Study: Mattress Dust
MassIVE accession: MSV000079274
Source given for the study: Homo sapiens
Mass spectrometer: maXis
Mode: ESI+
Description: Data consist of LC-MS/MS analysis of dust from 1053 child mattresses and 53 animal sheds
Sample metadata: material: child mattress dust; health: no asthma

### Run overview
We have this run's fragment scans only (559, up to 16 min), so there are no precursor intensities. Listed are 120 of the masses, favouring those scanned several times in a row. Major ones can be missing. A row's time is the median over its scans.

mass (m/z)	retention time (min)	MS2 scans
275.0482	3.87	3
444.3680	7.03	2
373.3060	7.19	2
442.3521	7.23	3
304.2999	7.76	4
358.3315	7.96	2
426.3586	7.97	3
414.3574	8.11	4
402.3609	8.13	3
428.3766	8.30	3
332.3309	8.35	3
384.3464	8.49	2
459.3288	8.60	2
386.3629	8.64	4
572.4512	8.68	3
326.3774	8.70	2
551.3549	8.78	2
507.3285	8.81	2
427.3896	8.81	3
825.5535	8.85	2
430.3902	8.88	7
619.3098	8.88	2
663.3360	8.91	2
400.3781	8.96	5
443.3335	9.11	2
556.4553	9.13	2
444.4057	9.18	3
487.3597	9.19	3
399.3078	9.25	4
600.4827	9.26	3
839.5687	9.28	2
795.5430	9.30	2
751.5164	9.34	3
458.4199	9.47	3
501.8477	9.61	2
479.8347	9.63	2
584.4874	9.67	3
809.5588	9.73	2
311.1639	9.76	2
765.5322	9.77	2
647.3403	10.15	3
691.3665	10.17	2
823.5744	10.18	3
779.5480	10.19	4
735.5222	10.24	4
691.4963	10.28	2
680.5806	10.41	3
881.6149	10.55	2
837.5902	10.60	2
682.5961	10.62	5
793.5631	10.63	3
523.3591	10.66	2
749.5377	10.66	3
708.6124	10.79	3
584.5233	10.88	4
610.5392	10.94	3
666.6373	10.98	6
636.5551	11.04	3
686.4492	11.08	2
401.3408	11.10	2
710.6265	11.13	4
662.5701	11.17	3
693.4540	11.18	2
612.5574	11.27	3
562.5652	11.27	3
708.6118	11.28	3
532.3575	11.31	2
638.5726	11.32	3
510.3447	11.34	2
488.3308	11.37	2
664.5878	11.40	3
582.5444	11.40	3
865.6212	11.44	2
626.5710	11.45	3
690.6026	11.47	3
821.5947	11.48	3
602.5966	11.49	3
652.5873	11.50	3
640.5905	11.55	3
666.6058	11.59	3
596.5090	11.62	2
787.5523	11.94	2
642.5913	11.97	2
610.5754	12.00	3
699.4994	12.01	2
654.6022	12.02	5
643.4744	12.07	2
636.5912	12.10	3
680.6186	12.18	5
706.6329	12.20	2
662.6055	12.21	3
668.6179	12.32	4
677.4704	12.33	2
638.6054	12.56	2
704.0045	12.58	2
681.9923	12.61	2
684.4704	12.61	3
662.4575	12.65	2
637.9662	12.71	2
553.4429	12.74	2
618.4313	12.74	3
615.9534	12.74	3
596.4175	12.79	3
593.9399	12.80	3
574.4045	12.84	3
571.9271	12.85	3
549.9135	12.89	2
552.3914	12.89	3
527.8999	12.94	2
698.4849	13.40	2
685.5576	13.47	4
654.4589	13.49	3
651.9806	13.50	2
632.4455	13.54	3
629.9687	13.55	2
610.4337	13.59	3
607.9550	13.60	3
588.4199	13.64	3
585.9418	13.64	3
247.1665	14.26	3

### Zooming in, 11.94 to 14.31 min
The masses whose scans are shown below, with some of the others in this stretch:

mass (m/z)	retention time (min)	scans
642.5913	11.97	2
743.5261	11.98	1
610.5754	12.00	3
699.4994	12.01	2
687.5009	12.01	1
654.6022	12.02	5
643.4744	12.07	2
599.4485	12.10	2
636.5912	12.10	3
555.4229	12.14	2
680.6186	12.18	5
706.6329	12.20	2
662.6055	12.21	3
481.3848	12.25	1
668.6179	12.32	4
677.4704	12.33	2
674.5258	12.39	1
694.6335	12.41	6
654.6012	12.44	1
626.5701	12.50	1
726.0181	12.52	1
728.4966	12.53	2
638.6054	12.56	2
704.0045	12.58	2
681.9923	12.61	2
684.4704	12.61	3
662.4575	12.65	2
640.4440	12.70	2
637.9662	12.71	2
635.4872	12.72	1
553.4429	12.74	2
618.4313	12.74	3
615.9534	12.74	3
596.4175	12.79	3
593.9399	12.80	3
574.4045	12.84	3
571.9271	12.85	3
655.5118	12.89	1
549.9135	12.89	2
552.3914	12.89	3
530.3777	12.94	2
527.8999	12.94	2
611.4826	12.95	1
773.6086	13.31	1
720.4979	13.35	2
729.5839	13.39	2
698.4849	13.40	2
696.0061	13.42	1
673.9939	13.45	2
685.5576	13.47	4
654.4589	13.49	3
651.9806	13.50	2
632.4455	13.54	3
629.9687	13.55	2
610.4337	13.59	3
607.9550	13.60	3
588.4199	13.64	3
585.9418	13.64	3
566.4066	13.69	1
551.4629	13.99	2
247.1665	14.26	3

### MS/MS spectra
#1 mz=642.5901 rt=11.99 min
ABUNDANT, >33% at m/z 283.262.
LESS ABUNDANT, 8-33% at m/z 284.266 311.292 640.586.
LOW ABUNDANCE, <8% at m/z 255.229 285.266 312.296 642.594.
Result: Ion formula probably C39H78NO5+.

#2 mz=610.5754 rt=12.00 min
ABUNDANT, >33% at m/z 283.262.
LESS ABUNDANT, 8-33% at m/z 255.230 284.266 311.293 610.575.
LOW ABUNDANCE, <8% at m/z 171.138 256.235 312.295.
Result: Ion formula probably C38H76NO4+.
Fragment ions: m/z 610.575 C38H76NO4+ precursor | m/z 311.293 C20H39O2+ | m/z 283.262 C18H35O2+ | m/z 255.230 C16H31O2+ | m/z 171.138 C10H19O2+
Candidates for C38H76NO4 [M]+, with the chance of each: bis(2-hexadecanoyloxyethyl)-dimethylazanium, CCCCCCCCCCCCCCCC(=O)OCC[N+](C)(C)CCOC(=O)CCCCCCCCCCCCCCC, p=0.36 | none of these, p=0.64

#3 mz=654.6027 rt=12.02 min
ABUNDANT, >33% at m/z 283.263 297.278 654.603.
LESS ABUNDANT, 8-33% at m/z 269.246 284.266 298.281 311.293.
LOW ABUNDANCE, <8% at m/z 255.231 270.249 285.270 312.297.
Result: Ion formula probably C40H80NO5+.
Fragment ions: m/z 654.603 C40H80NO5+ precursor | m/z 311.293 C20H39O2+ | m/z 297.278 C19H37O2+ | m/z 283.263 C18H35O2+ | m/z 269.246 C17H33O2+ | m/z 255.231 C16H31O2+

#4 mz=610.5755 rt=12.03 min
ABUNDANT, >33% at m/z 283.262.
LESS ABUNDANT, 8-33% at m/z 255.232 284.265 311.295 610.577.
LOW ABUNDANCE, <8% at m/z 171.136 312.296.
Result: Ion formula probably C38H76NO4+.
Fragment ions: m/z 610.577 C38H76NO4+ precursor | m/z 311.295 C20H39O2+ | m/z 283.262 C18H35O2+ | m/z 255.232 C16H31O2+
Candidates for C38H76NO4 [M]+, with the chance of each: bis(2-hexadecanoyloxyethyl)-dimethylazanium, CCCCCCCCCCCCCCCC(=O)OCC[N+](C)(C)CCOC(=O)CCCCCCCCCCCCCCC, p=0.36 | none of these, p=0.64

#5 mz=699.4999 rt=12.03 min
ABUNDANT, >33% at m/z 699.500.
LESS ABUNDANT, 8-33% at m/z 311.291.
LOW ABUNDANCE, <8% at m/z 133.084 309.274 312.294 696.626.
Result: Ranked ion formulas (unconfirmed): C37H73NaO8P+ 0.18. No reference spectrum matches.

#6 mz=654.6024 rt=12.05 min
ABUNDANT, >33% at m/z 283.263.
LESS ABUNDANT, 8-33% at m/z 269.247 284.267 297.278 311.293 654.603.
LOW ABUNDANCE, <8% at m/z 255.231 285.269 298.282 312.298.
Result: Ion formula probably C40H80NO5+.
Fragment ions: m/z 654.603 C40H80NO5+ precursor | m/z 311.293 C20H39O2+ | m/z 297.278 C19H37O2+ | m/z 283.263 C18H35O2+ | m/z 269.247 C17H33O2+ | m/z 255.231 C16H31O2+

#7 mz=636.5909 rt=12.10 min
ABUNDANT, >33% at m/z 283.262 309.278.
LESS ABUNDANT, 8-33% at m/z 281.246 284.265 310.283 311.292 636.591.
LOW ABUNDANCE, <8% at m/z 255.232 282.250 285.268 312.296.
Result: Ion C40H78NO4+, likely [M]+ of C40H78NO4; structure open. Likely class: Fatty Acyls.
Fragment ions: m/z 636.591 C40H78NO4+ precursor | m/z 311.292 C20H39O2+ | m/z 309.278 C20H37O2+ | m/z 283.262 C18H35O2+ | m/z 281.246 C18H33O2+
Candidates for C40H78NO4 [M]+, with the chance of each: CCCCCCCCC=CCCCCCCCC(=O)OCC[N+](C)(C)CCOC(=O)CCCCCCCCCCCCCCC (in silico), p=0.21 | none of these, p=0.79

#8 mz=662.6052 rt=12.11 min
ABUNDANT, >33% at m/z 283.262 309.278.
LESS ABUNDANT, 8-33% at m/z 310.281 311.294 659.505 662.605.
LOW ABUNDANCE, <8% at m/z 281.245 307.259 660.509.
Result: [M]+ of C42H80NO4; a weak lead is dimethyl-bis[2-[(Z)-octadec-9-enoyl]oxyethyl]azanium, CCCCCCCCC=CCCCCCCCC(=O)OCC[N+](C)(C)CCOC(=O)CCCCCCCC=CCCCCCCCC or something close to it. This scan alone may not settle the call.
Fragment ions: m/z 662.605 C42H80NO4+ precursor | m/z 311.294 C20H39O2+ | m/z 309.278 C20H37O2+ | m/z 283.262 C18H35O2+ | m/z 281.245 C18H33O2+

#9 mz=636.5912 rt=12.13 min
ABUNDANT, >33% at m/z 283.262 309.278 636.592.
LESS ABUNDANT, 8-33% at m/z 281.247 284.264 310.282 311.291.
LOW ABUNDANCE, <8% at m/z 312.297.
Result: Ion C40H78NO4+, likely [M]+ of C40H78NO4; structure open. Likely class: Fatty Acyls.
Fragment ions: m/z 636.592 C40H78NO4+ precursor | m/z 311.291 C20H39O2+ | m/z 309.278 C20H37O2+ | m/z 283.262 C18H35O2+ | m/z 281.247 C18H33O2+
Candidates for C40H78NO4 [M]+, with the chance of each: CCCCCCCCC=CCCCCCCCC(=O)OCC[N+](C)(C)CCOC(=O)CCCCCCCCCCCCCCC (in silico), p=0.21 | none of these, p=0.79

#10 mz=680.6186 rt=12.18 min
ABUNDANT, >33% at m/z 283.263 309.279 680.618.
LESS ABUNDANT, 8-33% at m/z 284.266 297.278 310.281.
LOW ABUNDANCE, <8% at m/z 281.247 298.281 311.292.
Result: Ion formula probably C42H82NO5+. Another ion of the same compound would help confirm this.
Fragment ions: m/z 680.618 C42H82NO5+ precursor | m/z 311.292 C20H39O2+ | m/z 309.279 C20H37O2+ | m/z 297.278 C19H37O2+ | m/z 283.263 C18H35O2+ | m/z 281.247 C18H33O2+

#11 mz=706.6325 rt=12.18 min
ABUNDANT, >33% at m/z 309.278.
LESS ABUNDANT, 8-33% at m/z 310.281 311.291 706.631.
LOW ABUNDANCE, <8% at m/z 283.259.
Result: Ion C44H84NO5+, likely [M]+ of C44H84NO5; structure open.
Fragment ions: m/z 706.631 C44H84NO5+ precursor | m/z 311.291 C20H39O2+ | m/z 309.278 C20H37O2+
Candidates for C44H84NO5 [M]+, with the chance of each: CCCCCCCCC=CCCCCCCCC(=O)OCC[N+](C)(CCOC(=O)CCCCCCCC=CCCCCCCCC)CC(C)O, p=0.09 | CCCCCCCCC=CCCCCCCCC(=O)OCC[N+](C)(CCOC)CCOC(=O)CCCCCCCC=CCCCCCCCC (in silico), p=0.04 | CCCCCCCCC=CCCCCCCCC(=O)OCC[N+](C)(CCCO)CCOC(=O)CCCCCCCC=CCCCCCCCC (in silico), p=0.04 | none of these, p=0.83

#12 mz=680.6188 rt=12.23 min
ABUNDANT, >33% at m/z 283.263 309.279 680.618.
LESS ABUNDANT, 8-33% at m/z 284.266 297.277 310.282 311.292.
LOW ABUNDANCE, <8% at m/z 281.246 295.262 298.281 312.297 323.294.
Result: Ion formula probably C42H82NO5+. Another ion of the same compound would help confirm this.
Fragment ions: m/z 680.618 C42H82NO5+ precursor | m/z 311.292 C20H39O2+ | m/z 309.279 C20H37O2+ | m/z 297.277 C19H37O2+ | m/z 295.262 C19H35O2+ | m/z 283.263 C18H35O2+ | m/z 281.246 C18H33O2+

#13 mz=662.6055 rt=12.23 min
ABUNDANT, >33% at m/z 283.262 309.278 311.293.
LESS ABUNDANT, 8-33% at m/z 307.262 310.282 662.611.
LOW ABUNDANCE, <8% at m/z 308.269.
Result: [M]+ of C42H80NO4; a weak lead is dimethyl-bis[2-[(Z)-octadec-9-enoyl]oxyethyl]azanium, CCCCCCCCC=CCCCCCCCC(=O)OCC[N+](C)(C)CCOC(=O)CCCCCCCC=CCCCCCCCC or something close to it.
Fragment ions: m/z 662.611 C42H80NO4+ precursor | m/z 311.293 C20H39O2+ | m/z 309.278 C20H37O2+ | m/z 307.262 C20H35O2+ | m/z 283.262 C18H35O2+

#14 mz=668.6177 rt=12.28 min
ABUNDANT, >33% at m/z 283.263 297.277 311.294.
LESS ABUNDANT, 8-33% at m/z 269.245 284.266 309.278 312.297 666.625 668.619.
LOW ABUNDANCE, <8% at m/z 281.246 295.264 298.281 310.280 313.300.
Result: Ion formula probably C41H82NO5+.
Fragment ions: m/z 668.619 C41H82NO5+ precursor | m/z 311.294 C20H39O2+ | m/z 309.278 C20H37O2+ | m/z 297.277 C19H37O2+ | m/z 283.263 C18H35O2+ | m/z 269.245 C17H33O2+

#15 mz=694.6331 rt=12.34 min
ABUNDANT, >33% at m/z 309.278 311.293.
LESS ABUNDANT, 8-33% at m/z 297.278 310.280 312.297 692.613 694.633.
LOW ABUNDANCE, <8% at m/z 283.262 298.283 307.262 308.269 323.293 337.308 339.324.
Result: Ion formula probably C43H84NO5+.
Fragment ions: m/z 694.633 C43H84NO5+ precursor | m/z 337.308 C22H41O2+ | m/z 311.293 C20H39O2+ | m/z 309.278 C20H37O2+ | m/z 307.262 C20H35O2+ | m/z 297.278 C19H37O2+ | m/z 283.262 C18H35O2+
Candidates for C43H84NO5 [M]+, with the chance of each: CCCCCCCCC=CCCCCCCCC(=O)OCC[N+](C)(CCO)CCOC(=O)CCCCCCCCCCCCCCCCC, p=0.48 | none of these, p=0.52

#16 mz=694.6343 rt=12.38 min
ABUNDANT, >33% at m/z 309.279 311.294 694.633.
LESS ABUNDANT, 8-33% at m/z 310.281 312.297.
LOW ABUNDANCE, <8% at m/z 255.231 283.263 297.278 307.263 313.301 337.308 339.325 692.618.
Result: Ion formula probably C43H84NO5+.
Fragment ions: m/z 694.633 C43H84NO5+ precursor | m/z 337.308 C22H41O2+ | m/z 311.294 C20H39O2+ | m/z 309.279 C20H37O2+ | m/z 297.278 C19H37O2+ | m/z 283.263 C18H35O2+
Candidates for C43H84NO5 [M]+, with the chance of each: CCCCCCCCC=CCCCCCCCC(=O)OCC[N+](C)(CCO)CCOC(=O)CCCCCCCCCCCCCCCCC, p=0.48 | none of these, p=0.52

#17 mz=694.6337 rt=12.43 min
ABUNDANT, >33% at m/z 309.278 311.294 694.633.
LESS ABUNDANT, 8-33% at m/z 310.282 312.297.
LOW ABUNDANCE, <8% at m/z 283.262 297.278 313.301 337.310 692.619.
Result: Ion formula probably C43H84NO5+.
Fragment ions: m/z 694.633 C43H84NO5+ precursor | m/z 311.294 C20H39O2+ | m/z 309.278 C20H37O2+
Candidates for C43H84NO5 [M]+, with the chance of each: CCCCCCCCC=CCCCCCCCC(=O)OCC[N+](C)(CCO)CCOC(=O)CCCCCCCCCCCCCCCCC, p=0.48 | none of these, p=0.52

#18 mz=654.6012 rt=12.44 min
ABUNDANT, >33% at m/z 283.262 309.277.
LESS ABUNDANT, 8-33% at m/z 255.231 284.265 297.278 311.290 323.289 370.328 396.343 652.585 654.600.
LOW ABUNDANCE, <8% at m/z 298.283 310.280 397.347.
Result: Ion formula probably C40H80NO5+. Another ion of the same compound would help confirm this.
Fragment ions: m/z 654.600 C40H80NO5+ precursor | m/z 396.343 C24H46NO3+ | m/z 370.328 C22H44NO3+ | m/z 309.277 C20H37O2+ | m/z 297.278 C19H37O2+ | m/z 283.262 C18H35O2+ | m/z 255.231 C16H31O2+

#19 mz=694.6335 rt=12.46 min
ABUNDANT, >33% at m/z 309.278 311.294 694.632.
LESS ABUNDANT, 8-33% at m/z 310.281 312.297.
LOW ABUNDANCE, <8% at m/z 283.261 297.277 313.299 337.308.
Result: Ion formula probably C43H84NO5+.
Fragment ions: m/z 694.632 C43H84NO5+ precursor | m/z 311.294 C20H39O2+ | m/z 309.278 C20H37O2+
Candidates for C43H84NO5 [M]+, with the chance of each: CCCCCCCCC=CCCCCCCCC(=O)OCC[N+](C)(CCO)CCOC(=O)CCCCCCCCCCCCCCCCC, p=0.48 | none of these, p=0.52

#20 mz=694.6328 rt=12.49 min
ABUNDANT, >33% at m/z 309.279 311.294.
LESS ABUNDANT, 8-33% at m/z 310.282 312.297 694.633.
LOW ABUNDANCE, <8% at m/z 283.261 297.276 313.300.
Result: Ion formula probably C43H84NO5+.
Fragment ions: m/z 694.633 C43H84NO5+ precursor | m/z 311.294 C20H39O2+ | m/z 309.279 C20H37O2+
Candidates for C43H84NO5 [M]+, with the chance of each: CCCCCCCCC=CCCCCCCCC(=O)OCC[N+](C)(CCO)CCOC(=O)CCCCCCCCCCCCCCCCC, p=0.48 | none of these, p=0.52

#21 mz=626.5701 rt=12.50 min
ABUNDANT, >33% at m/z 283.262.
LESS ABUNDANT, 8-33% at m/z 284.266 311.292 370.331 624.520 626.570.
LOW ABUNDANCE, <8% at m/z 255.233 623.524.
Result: [M+H]+ of C38H75NO5; a weak lead is CCCCCCCCCCCCCCCC(=O)OCCN(CCO)CCOC(=O)CCCCCCCCCCCCCCC or something close to it. Likely class: Fatty Acyls.
Fragment ions: m/z 626.570 C38H76NO5+ precursor | m/z 370.331 C22H44NO3+ | m/z 311.292 C20H39O2+ | m/z 283.262 C18H35O2+ | m/z 255.233 C16H31O2+

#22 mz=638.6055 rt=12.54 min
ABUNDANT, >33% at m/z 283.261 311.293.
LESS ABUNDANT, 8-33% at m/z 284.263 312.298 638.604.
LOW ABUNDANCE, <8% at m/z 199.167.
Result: Ion formula probably C40H80NO4+.
Fragment ions: m/z 638.604 C40H80NO4+ precursor | m/z 311.293 C20H39O2+ | m/z 283.261 C18H35O2+ | m/z 199.167 C12H23O2+

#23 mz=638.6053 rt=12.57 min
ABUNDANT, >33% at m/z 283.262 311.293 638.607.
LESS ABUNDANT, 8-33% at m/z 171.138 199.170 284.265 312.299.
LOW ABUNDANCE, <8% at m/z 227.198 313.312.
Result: Ion formula probably C40H80NO4+.
Fragment ions: m/z 638.607 C40H80NO4+ precursor | m/z 313.312 C20H41O2+ | m/z 311.293 C20H39O2+ | m/z 283.262 C18H35O2+ | m/z 227.198 C14H27O2+ | m/z 199.170 C12H23O2+ | m/z 171.138 C10H19O2+

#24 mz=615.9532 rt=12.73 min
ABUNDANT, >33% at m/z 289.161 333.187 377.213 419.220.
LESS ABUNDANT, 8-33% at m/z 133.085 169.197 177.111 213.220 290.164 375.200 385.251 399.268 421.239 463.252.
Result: Fragments with one fitting formula: 169.197 C12H25+. No confident formula. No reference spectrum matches.

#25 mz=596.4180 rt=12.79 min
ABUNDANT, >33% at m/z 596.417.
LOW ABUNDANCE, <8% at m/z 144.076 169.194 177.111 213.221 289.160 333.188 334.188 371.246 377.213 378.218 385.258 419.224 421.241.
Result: Fragments with one fitting formula: 169.194 C12H25+. Ranked ion formulas (unconfirmed): C33H58NO8+ 0.26. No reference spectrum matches.

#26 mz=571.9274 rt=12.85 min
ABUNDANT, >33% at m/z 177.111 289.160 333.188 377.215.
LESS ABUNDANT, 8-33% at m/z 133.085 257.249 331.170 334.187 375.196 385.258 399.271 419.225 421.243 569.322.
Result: No confident formula. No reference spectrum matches.

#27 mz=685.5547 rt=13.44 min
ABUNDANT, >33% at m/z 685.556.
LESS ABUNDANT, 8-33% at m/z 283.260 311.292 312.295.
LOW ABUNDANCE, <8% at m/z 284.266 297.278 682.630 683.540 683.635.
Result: Ranked ion formulas (unconfirmed): C40H78O6P+ 0.21. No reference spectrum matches.

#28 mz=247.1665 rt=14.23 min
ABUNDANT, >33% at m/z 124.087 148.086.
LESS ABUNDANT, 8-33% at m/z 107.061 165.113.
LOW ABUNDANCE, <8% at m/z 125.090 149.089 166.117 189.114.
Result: Ion formula probably C12H19N6+.
Fragment ions: m/z 189.114 C10H13N4+ | m/z 165.113 C8H13N4+ | m/z 148.086 C8H10N3+ | m/z 124.087 C6H10N3+ | m/z 107.061 C6H7N2+

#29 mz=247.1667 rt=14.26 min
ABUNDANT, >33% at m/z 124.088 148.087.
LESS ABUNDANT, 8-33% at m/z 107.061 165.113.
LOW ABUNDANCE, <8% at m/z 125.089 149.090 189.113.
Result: Ion formula probably C12H19N6+.
Fragment ions: m/z 189.113 C10H13N4+ | m/z 165.113 C8H13N4+ | m/z 148.087 C8H10N3+ | m/z 124.088 C6H10N3+ | m/z 107.061 C6H7N2+

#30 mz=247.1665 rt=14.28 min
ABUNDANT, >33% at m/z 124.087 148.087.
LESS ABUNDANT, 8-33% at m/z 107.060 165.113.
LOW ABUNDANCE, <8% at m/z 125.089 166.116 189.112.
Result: Ion formula probably C12H19N6+.
Fragment ions: m/z 189.112 C10H13N4+ | m/z 165.113 C8H13N4+ | m/z 148.087 C8H10N3+ | m/z 124.087 C6H10N3+ | m/z 107.060 C6H7N2+

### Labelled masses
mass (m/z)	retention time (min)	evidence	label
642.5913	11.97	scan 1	perhaps an isotope peak of C39H78NO5+
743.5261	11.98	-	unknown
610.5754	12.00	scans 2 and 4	tentatively C38H76NO4+
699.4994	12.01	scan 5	unknown
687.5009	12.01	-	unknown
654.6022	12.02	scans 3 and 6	tentatively C40H80NO5+
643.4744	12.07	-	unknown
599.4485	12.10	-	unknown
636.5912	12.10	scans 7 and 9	probably C40H78NO4 [M]+
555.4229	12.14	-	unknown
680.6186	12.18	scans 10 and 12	tentatively C42H82NO5+
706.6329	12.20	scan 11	probably C44H84NO5 [M]+
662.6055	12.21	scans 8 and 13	tentatively dimethyl-bis[2-[(Z)-octadec-9-enoyl]oxyethyl]azanium or an isomer, C42H80NO4 [M]+, usually a lab contaminant
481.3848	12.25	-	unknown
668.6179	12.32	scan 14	tentatively C41H82NO5+
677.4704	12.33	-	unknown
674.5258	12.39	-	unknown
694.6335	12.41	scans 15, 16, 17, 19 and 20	tentatively C43H84NO5+
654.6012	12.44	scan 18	tentatively C40H80NO5+
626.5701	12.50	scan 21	tentatively CCCCCCCCCCCCCCCC(=O)OCCN(CCO)CCOC(=O)CCCCCCCCCCCCCCC or an isomer, C38H75NO5 [M+H]+
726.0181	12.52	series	probably a PEG-type polymer or detergent, in a series 44.026 Da apart in neutral mass
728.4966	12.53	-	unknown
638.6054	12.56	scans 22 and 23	tentatively C40H80NO4+
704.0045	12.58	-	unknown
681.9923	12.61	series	probably a PEG-type polymer or detergent, in a series 44.026 Da apart in neutral mass
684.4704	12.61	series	probably a PEG-type polymer or detergent, in a series 44.026 Da apart in neutral mass
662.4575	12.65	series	probably a PEG-type polymer or detergent, in a series 44.026 Da apart in neutral mass
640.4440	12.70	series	probably a PEG-type polymer or detergent, in a series 44.026 Da apart in neutral mass
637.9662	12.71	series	probably a PEG-type polymer or detergent, in a series 44.026 Da apart in neutral mass
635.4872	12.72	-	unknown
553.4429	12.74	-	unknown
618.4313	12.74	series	probably a PEG-type polymer or detergent, in a series 44.026 Da apart in neutral mass
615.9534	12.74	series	probably a PEG-type polymer or detergent, in a series 44.026 Da apart in neutral mass
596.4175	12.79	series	probably a PEG-type polymer or detergent, in a series 44.026 Da apart in neutral mass
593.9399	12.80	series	probably a PEG-type polymer or detergent, in a series 44.026 Da apart in neutral mass
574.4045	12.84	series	probably a PEG-type polymer or detergent, in a series 44.026 Da apart in neutral mass
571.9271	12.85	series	probably a PEG-type polymer or detergent, in a series 44.026 Da apart in neutral mass
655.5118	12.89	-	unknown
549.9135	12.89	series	probably a PEG-type polymer or detergent, in a series 44.026 Da apart in neutral mass
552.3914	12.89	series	probably a PEG-type polymer or detergent, in a series 44.026 Da apart in neutral mass
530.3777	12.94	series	probably a PEG-type polymer or detergent, in a series 44.026 Da apart in neutral mass
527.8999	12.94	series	probably a PEG-type polymer or detergent, in a series 44.026 Da apart in neutral mass
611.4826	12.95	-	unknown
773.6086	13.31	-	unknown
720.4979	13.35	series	probably a PEG-type polymer or detergent, in a series 44.026 Da apart in neutral mass
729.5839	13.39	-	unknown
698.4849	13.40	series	probably a PEG-type polymer or detergent, in a series 44.026 Da apart in neutral mass
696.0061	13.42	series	probably a PEG-type polymer or detergent, in a series 44.026 Da apart in neutral mass
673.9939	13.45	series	probably a PEG-type polymer or detergent, in a series 44.026 Da apart in neutral mass
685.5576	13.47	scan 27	unknown
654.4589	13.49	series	probably a PEG-type polymer or detergent, in a series 44.026 Da apart in neutral mass
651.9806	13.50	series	probably a PEG-type polymer or detergent, in a series 44.026 Da apart in neutral mass
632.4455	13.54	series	probably a PEG-type polymer or detergent, in a series 44.026 Da apart in neutral mass
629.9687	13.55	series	probably a PEG-type polymer or detergent, in a series 44.026 Da apart in neutral mass
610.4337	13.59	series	probably a PEG-type polymer or detergent, in a series 44.026 Da apart in neutral mass
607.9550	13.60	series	probably a PEG-type polymer or detergent, in a series 44.026 Da apart in neutral mass
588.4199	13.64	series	probably a PEG-type polymer or detergent, in a series 44.026 Da apart in neutral mass
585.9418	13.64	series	probably a PEG-type polymer or detergent, in a series 44.026 Da apart in neutral mass
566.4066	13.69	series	probably a PEG-type polymer or detergent, in a series 44.026 Da apart in neutral mass
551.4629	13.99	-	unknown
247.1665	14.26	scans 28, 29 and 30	tentatively C12H19N6+